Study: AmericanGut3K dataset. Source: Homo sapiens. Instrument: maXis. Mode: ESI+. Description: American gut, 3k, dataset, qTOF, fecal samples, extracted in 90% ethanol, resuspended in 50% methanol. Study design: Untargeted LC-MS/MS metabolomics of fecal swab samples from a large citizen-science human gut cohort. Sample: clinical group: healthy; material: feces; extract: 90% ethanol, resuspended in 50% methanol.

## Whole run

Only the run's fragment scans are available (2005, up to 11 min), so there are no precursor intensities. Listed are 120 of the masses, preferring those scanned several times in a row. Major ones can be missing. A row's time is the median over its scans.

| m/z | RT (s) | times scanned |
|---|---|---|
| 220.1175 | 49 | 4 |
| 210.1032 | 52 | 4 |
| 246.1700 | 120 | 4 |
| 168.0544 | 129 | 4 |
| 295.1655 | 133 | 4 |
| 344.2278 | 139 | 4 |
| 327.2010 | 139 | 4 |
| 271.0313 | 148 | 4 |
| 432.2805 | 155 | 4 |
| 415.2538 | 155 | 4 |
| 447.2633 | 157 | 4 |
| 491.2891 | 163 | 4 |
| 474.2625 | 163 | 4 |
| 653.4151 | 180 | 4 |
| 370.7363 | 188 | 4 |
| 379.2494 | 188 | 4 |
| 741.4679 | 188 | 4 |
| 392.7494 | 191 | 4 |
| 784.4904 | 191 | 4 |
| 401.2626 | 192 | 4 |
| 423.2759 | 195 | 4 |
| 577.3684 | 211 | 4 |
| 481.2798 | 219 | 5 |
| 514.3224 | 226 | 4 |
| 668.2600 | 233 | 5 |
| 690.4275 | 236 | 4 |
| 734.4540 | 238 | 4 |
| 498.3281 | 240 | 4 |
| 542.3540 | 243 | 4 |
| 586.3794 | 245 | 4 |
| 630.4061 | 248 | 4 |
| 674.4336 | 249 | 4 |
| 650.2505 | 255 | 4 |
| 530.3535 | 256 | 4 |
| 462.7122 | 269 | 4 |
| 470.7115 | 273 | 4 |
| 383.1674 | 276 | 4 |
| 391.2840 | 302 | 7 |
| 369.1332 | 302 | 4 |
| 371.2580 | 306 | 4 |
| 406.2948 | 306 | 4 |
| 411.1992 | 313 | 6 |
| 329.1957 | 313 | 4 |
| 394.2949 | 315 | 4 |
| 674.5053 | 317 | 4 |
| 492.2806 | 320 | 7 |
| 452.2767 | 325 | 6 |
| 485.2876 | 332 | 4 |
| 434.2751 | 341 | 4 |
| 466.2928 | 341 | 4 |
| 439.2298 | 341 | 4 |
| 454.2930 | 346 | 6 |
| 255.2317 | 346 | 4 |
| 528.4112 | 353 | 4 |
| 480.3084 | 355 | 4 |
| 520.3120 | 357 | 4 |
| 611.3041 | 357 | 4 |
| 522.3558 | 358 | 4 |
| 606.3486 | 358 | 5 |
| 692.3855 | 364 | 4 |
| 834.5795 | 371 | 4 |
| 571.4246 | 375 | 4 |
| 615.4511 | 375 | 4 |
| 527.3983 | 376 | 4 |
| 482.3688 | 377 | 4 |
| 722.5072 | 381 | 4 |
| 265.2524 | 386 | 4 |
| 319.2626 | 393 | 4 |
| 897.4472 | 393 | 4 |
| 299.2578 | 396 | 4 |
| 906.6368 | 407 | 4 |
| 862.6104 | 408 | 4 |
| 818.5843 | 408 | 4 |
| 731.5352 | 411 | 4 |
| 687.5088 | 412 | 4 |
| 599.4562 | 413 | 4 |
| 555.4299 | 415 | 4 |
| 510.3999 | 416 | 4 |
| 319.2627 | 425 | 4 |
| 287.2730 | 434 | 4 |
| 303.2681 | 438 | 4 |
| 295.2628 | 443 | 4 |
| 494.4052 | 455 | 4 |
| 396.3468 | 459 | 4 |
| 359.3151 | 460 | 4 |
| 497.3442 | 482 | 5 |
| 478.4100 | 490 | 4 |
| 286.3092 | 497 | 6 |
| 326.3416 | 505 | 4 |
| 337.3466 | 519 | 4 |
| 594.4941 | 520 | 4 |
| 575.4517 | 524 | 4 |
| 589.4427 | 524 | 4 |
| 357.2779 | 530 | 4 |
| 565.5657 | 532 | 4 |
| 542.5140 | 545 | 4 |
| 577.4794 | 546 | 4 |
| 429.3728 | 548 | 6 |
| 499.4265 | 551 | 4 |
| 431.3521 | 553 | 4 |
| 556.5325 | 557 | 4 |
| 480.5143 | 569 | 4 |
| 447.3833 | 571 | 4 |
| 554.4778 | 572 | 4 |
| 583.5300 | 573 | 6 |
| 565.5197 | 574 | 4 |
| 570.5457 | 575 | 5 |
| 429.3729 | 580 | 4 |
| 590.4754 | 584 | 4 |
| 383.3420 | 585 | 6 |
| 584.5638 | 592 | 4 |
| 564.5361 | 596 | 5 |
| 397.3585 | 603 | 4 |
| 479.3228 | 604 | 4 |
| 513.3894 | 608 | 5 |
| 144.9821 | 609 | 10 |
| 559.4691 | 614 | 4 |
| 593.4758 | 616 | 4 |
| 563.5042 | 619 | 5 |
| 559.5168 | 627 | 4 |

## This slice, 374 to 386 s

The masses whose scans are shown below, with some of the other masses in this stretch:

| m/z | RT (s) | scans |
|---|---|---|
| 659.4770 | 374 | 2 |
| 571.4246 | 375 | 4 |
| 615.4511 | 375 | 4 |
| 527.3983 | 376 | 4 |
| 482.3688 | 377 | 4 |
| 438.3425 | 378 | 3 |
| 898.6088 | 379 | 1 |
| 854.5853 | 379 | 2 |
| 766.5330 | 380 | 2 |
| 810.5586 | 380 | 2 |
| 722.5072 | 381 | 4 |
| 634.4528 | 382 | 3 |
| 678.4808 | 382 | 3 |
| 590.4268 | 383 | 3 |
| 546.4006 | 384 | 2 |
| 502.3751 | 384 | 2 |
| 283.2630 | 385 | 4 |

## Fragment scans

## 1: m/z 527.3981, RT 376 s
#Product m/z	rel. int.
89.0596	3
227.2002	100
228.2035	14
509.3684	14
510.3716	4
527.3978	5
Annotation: Best ion formula, uncertain: C26H56NO9+. What was isolated is the M+1 isotope of that ion.

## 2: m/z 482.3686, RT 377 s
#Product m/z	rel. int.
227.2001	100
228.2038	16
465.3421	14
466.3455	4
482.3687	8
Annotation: [M+NH4]+ of C24H48O8; probably CCCCCCCCCCCC(=O)OCCOCCOCCOCCOCCOCCO or a near isomer. Class: Fatty Acyls.
Fragment ions:
- 227.2001: C14H27O2+
- 465.3421: C24H49O8+ (NH3 lost)
- 482.3687: C24H52NO8+ (precursor)

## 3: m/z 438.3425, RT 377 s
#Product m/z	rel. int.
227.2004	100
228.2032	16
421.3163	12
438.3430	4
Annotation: [M+NH4]+ of C22H44O7; probably CCCCCCCCCCCC(=O)OCCOCCOCCOCCOCCO or a near isomer. Class: Fatty Acyls.
Fragment ions:
- 227.2004: C14H27O2+
- 421.3163: C22H45O7+ (NH3 lost)
- 438.3430: C22H48NO7+ (precursor)

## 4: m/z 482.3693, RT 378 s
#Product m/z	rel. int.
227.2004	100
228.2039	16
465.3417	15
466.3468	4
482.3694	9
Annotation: [M+NH4]+ of C24H48O8; probably CCCCCCCCCCCC(=O)OCCOCCOCCOCCOCCOCCO or a near isomer. Class: Fatty Acyls.
Fragment ions:
- 227.2004: C14H27O2+
- 465.3417: C24H49O8+ (NH3 lost)
- 482.3694: C24H52NO8+ (precursor)

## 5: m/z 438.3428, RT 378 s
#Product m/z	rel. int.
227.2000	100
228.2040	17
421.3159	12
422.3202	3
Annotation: [M+NH4]+ of C22H44O7; probably CCCCCCCCCCCC(=O)OCCOCCOCCOCCOCCO or a near isomer. Class: Fatty Acyls.
Fragment ions:
- 227.2000: C14H27O2+
- 421.3159: C22H45O7+ (NH3 lost)

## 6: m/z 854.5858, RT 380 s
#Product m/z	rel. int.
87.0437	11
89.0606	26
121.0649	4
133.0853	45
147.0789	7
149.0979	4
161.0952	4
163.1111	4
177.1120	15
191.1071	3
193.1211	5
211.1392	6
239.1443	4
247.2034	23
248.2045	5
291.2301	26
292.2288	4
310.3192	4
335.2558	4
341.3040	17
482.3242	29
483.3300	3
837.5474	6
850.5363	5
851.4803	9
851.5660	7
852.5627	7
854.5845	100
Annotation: Best ion formula, uncertain: C43H84NO15+. A better scan would help confirm this.

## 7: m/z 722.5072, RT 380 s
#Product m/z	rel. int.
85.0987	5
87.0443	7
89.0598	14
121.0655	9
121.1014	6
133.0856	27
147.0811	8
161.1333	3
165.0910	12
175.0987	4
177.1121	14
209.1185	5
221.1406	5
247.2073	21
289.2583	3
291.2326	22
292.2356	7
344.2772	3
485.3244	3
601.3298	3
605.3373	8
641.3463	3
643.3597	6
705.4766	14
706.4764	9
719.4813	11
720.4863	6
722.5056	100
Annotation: Tentatively CCCCCCCCCc1ccc(OCCOCCOCCOCCOCCOCCOCCOCCOCCOCCOCCO)cc1 or a related isomer (C37H68O12, [M+NH4]+).
Possible structures for C37H68O12 [M+NH4]+ (probability):
- CCCCCCCCCc1ccc(OCCOCCOCCOCCOCCOCCOCCOCCOCCOCCOCCO)cc1 0.31
- CCCCCCC(C)(C)c1ccc(OCCOCCOCCOCCOCCOCCOCCOCCOCCOCCOCCO)cc1 0.07
- CCC(C)CCC(CC)c1ccc(OCCOCCOCCOCCOCCOCCOCCOCCOCCOCCOCCO)cc1 0.05
- CCCCCC(C)(CC)c1ccc(OCCOCCOCCOCCOCCOCCOCCOCCOCCOCCOCCO)cc1 0.03
- not listed 0.54
Fragment ions:
- 87.0443: C4H7O2+
- 89.0598: C4H9O2+
- 121.0655: C8H9O+
- 121.1014: C9H13+
- 133.0856: C6H13O3+
- 147.0811: C10H11O+
- 165.0910: C10H13O2+
- 175.0987: C11H13NO+•
- 177.1121: C8H17O4+
- 209.1185: C15H15N+•
- 221.1406: C13H19NO2+•
- 705.4766: C37H69O12+ (NH3 lost)
- 722.5056: C37H72NO12+ (precursor)

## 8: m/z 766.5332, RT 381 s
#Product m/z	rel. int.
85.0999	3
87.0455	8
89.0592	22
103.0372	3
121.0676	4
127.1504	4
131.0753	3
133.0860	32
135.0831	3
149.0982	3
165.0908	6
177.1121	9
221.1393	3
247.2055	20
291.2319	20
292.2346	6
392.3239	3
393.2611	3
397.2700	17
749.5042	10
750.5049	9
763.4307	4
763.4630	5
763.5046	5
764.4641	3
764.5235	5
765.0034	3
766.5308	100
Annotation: Best ion formula, uncertain: C39H76NO13+.
Possible structures for C39H72O13 [M+NH4]+ (probability):
- CCCCCCCCCc1ccc(OCCOCCOCCOCCOCCOCCOCCOCCOCCOCCOCCOCCO)cc1 0.48
- not listed 0.52
Fragment ions:
- 89.0592: C4H9O2+
- 133.0860: C6H13O3+
- 165.0908: C10H13O2+
- 177.1121: C8H17O4+
- 247.2055: C17H27O+
- 291.2319: C19H31O2+
- 749.5042: C39H73O13+ (NH3 lost)
- 766.5308: C39H76NO13+ (precursor)

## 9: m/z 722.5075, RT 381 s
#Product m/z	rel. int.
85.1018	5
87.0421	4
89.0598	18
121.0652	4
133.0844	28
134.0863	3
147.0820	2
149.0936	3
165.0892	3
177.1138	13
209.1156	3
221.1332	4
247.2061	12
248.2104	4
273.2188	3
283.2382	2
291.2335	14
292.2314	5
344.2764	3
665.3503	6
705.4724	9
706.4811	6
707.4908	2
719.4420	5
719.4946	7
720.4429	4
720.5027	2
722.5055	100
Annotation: Best ion formula, uncertain: C37H72NO12+.

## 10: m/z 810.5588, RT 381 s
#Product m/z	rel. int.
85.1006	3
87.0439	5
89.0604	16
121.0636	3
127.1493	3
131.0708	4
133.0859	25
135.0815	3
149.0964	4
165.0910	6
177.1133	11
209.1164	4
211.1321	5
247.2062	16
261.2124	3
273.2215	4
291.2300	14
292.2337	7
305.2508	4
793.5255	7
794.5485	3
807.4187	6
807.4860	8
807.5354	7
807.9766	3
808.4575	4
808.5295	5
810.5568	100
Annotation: Best ion formula, uncertain: C41H80NO14+. A better scan would help confirm this.

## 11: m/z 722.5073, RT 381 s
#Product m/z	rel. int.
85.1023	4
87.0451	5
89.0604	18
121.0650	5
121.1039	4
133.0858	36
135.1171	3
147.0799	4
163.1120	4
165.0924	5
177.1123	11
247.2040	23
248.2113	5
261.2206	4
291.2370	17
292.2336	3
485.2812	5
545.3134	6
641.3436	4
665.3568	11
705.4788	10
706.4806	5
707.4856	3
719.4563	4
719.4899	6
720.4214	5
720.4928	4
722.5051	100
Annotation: Tentatively CCCCCCCCCc1ccc(OCCOCCOCCOCCOCCOCCOCCOCCOCCOCCOCCO)cc1 (C37H68O12, [M+NH4]+).

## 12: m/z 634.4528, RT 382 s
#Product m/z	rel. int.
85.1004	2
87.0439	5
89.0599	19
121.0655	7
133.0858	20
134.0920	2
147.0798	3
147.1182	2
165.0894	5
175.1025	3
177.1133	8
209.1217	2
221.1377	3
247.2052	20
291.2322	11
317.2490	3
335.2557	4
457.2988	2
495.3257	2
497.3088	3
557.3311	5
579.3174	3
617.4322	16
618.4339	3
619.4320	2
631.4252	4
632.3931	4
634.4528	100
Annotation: Tentatively Nonoxynol-9, CCCCCCCCCc1ccc(OCCOCCOCCOCCOCCOCCOCCOCCOCCO)cc1 (C33H60O10, [M+NH4]+).
Possible structures for C33H60O10 [M+NH4]+ (probability):
- Nonoxynol-9, CCCCCCCCCc1ccc(OCCOCCOCCOCCOCCOCCOCCOCCOCCO)cc1 0.66
- CCC(C)CC(C)(CC)c1ccc(OCCOCCOCCOCCOCCOCCOCCOCCOCCO)cc1 0.05
- CCC(C)CCC(CC)c1ccc(OCCOCCOCCOCCOCCOCCOCCOCCOCCO)cc1 0.05
- CCCCCCC(C)(C)c1ccc(OCCOCCOCCOCCOCCOCCOCCOCCOCCO)cc1 0.03
- not listed 0.21
Fragment ions:
- 85.1004: C6H13+
- 87.0439: C4H7O2+
- 89.0599: C4H9O2+
- 121.0655: C8H9O+
- 133.0858: C6H13O3+
- 147.0798: C10H11O+
- 221.1377: C10H21O5+
- 247.2052: C17H27O+
- 291.2322: C19H31O2+
- 457.2988: C21H45O10+ (C12H19N lost)
- 634.4528: C33H64NO10+ (precursor)

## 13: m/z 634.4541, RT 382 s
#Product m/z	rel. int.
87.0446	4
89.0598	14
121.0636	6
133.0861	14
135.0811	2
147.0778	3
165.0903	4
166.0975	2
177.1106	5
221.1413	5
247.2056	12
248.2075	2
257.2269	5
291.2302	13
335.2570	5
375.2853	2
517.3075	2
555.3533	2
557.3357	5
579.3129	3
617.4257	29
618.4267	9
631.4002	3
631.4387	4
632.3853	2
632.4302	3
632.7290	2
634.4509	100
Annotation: Tentatively Nonoxynol-9, CCCCCCCCCc1ccc(OCCOCCOCCOCCOCCOCCOCCOCCOCCO)cc1 (C33H60O10, [M+NH4]+). Class: Phenol ethers.
Possible structures for C33H60O10 [M+NH4]+ (probability):
- Nonoxynol-9, CCCCCCCCCc1ccc(OCCOCCOCCOCCOCCOCCOCCOCCOCCO)cc1 0.51
- CCC(C)CCC(CC)c1ccc(OCCOCCOCCOCCOCCOCCOCCOCCOCCO)cc1 0.07
- CCC(C)CC(C)(CC)c1ccc(OCCOCCOCCOCCOCCOCCOCCOCCOCCO)cc1 0.06
- CCCCCCC(C)(C)c1ccc(OCCOCCOCCOCCOCCOCCOCCOCCOCCO)cc1 0.05
- not listed 0.31
Fragment ions:
- 87.0446: C4H7O2+
- 89.0598: C4H9O2+
- 121.0636: C8H9O+
- 133.0861: C6H13O3+
- 135.0811: C9H11O+
- 165.0903: C10H13O2+
- 221.1413: C13H19NO2+•
- 247.2056: C17H27O+
- 257.2269: C19H29+
- 291.2302: C19H31O2+
- 335.2570: C21H35O3+
- 617.4257: C33H61O10+ (NH3 lost)
- 634.4509: C33H64NO10+ (precursor)

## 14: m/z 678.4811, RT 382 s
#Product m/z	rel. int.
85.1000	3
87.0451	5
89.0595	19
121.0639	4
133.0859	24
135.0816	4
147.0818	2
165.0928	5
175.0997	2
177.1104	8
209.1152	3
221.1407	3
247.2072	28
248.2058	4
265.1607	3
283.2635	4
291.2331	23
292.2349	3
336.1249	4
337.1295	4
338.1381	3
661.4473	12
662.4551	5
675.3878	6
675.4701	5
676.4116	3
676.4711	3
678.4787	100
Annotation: Best ion formula, uncertain: C35H68NO11+. A better scan would help confirm this.

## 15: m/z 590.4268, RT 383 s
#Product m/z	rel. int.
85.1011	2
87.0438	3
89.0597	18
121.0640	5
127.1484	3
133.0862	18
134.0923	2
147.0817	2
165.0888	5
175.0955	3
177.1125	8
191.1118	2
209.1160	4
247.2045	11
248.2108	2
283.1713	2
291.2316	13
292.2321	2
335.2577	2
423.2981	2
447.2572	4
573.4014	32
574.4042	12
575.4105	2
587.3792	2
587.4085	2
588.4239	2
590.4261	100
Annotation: Best ion formula, uncertain: C31H60NO9+.
Fragment ions:
- 85.1011: C6H13+
- 87.0438: C4H7O2+
- 121.0640: C8H9O+
- 127.1484: C9H19+
- 175.0955: C8H15O4+
- 209.1160: C12H17O3+
- 247.2045: C17H27O+
- 291.2316: C19H31O2+
- 447.2572: C22H39O9+ (C9H21N lost)

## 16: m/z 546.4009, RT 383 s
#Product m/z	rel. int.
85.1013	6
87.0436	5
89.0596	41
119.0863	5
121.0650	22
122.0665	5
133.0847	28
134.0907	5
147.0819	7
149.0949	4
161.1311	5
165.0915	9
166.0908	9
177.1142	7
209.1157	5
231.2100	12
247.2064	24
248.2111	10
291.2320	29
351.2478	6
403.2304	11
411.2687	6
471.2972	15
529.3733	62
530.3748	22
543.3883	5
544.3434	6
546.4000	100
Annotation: C29H56NO8+; most likely C29H52O8 as [M+NH4]+. No structure assigned.
Possible structures for C29H52O8 [M+NH4]+ (probability):
- CCCCCCC(C)(C)c1ccc(OCCOCCOCCOCCOCCOCCOCCO)cc1 0.21
- CCCCCCCCCc1ccc(OCCOCCOCCOCCOCCOCCOCCO)cc1 0.12
- not listed 0.67
Fragment ions:
- 85.1013: C6H13+
- 87.0436: C4H7O2+
- 121.0650: C8H9O+
- 149.0949: C10H13O+
- 165.0915: C10H13O2+
- 231.2100: C17H27+
- 291.2320: C19H31O2+
- 403.2304: C20H35O8+ (C9H21N lost)
- 529.3733: C29H53O8+ (NH3 lost)
- 546.4000: C29H56NO8+ (precursor)

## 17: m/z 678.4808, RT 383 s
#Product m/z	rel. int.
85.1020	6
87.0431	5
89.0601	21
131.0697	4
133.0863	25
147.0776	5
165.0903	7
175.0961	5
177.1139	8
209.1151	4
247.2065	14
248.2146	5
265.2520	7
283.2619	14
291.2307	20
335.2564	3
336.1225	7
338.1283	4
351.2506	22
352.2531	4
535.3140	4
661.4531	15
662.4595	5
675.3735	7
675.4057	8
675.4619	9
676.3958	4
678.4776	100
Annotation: Best ion formula, uncertain: C35H68NO11+. A better scan would help confirm this.
Fragment ions:
- 85.1020: C6H13+
- 87.0431: C4H7O2+
- 89.0601: C4H9O2+
- 131.0697: C6H11O3+
- 133.0863: C6H13O3+
- 165.0903: C10H13O2+
- 175.0961: C8H15O4+
- 177.1139: C11H15NO+•
- 265.2520: C18H33O+
- 283.2619: C18H35O2+
- 291.2307: C19H31O2+
- 335.2564: C21H35O3+
- 661.4531: C35H65O11+ (NH3 lost)
- 678.4776: C35H68NO11+ (precursor)

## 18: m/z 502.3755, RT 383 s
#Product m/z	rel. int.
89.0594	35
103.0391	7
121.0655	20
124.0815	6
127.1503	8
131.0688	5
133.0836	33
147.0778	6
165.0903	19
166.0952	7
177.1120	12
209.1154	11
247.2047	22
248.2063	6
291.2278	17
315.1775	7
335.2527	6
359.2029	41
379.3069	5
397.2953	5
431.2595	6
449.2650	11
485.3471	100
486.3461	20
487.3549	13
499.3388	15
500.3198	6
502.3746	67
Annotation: Best ion formula, uncertain: C27H52NO7+. A better scan would help confirm this.
Possible structures for C27H48O7 [M+NH4]+ (probability):
- CCCCCCCCCc1ccc(OCCOCCOCCOCCOCCOCCO)cc1 0.27
- CCCCCCCCCc1ccccc1OCCOCCOCCOCCOCCOCCO 0.21
- not listed 0.52
Fragment ions:
- 103.0391: C4H7O3+
- 121.0655: C8H9O+
- 165.0903: C10H13O2+
- 247.2047: C17H27O+
- 397.2953: C23H41O5+ (C4H11NO2 lost)
- 485.3471: C27H49O7+ (NH3 lost)
- 502.3746: C27H52NO7+ (precursor)

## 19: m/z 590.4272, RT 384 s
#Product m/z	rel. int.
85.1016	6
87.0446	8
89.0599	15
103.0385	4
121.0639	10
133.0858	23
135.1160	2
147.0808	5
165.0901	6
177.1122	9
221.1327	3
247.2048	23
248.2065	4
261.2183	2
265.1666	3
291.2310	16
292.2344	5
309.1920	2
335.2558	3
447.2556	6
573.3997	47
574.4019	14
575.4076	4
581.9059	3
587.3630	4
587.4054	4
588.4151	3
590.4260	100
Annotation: C31H60NO9+; most likely C31H56O9 as [M+NH4]+. No structure assigned.
Possible structures for C31H56O9 [M+NH4]+ (probability):
- CCCCCCC(C)(C)c1ccc(OCCOCCOCCOCCOCCOCCOCCOCCO)cc1 0.19
- CCCCCCCCCc1ccc(OCCOCCOCCOCCOCCOCCOCCOCCO)cc1 0.18
- not listed 0.63
Fragment ions:
- 85.1016: C6H13+
- 87.0446: C4H7O2+
- 103.0385: C4H7O3+
- 121.0639: C8H9O+
- 135.1160: C10H15+
- 147.0808: C10H11O+
- 165.0901: C10H13O2+
- 221.1327: C17H17+
- 247.2048: C17H27O+
- 291.2310: C19H31O2+
- 573.3997: C31H57O9+ (NH3 lost)
- 590.4260: C31H60NO9+ (precursor)

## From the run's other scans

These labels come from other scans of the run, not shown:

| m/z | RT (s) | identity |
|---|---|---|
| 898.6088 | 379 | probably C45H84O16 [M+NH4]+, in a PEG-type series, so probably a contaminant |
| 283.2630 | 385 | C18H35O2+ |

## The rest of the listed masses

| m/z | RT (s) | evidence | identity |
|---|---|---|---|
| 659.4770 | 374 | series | likely a PEG-type polymer or detergent, one of a series 44.026 Da apart in neutral mass |
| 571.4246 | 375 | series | likely a PEG-type polymer or detergent, one of a series 44.026 Da apart in neutral mass |
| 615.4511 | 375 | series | likely a PEG-type polymer or detergent, one of a series 44.026 Da apart in neutral mass |
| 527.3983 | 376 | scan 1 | perhaps an isotope peak of C26H56NO9+, in a PEG-type series, so probably a contaminant |
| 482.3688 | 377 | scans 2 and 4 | likely CCCCCCCCCCCC(=O)OCCOCCOCCOCCOCCOCCO or an isomer, C24H48O8 [M+NH4]+, usually a lab contaminant |
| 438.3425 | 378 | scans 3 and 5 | likely CCCCCCCCCCCC(=O)OCCOCCOCCOCCOCCO or an isomer, C22H44O7 [M+NH4]+, usually a lab contaminant |
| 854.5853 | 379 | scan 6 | tentatively C43H84NO15+, in a PEG-type series, so probably a contaminant |
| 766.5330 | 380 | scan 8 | tentatively C39H76NO13+, in a PEG-type series, so probably a contaminant |
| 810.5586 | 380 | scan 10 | tentatively C41H80NO14+, in a PEG-type series, so probably a contaminant |
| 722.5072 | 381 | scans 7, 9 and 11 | tentatively CCCCCCCCCc1ccc(OCCOCCOCCOCCOCCOCCOCCOCCOCCOCCOCCO)cc1 or an isomer, C37H68O12 [M+NH4]+, usually a lab contaminant |
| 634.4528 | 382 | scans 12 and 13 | tentatively Nonoxynol-9, C33H60O10 [M+NH4]+, usually a lab contaminant |
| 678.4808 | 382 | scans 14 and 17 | tentatively C35H68NO11+, in a PEG-type series, so probably a contaminant |
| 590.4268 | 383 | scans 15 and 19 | probably C31H56O9 [M+NH4]+, in a PEG-type series, so probably a contaminant |
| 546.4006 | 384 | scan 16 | probably C29H52O8 [M+NH4]+, in a PEG-type series, so probably a contaminant |
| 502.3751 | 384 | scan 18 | tentatively C27H52NO7+, in a PEG-type series, so probably a contaminant |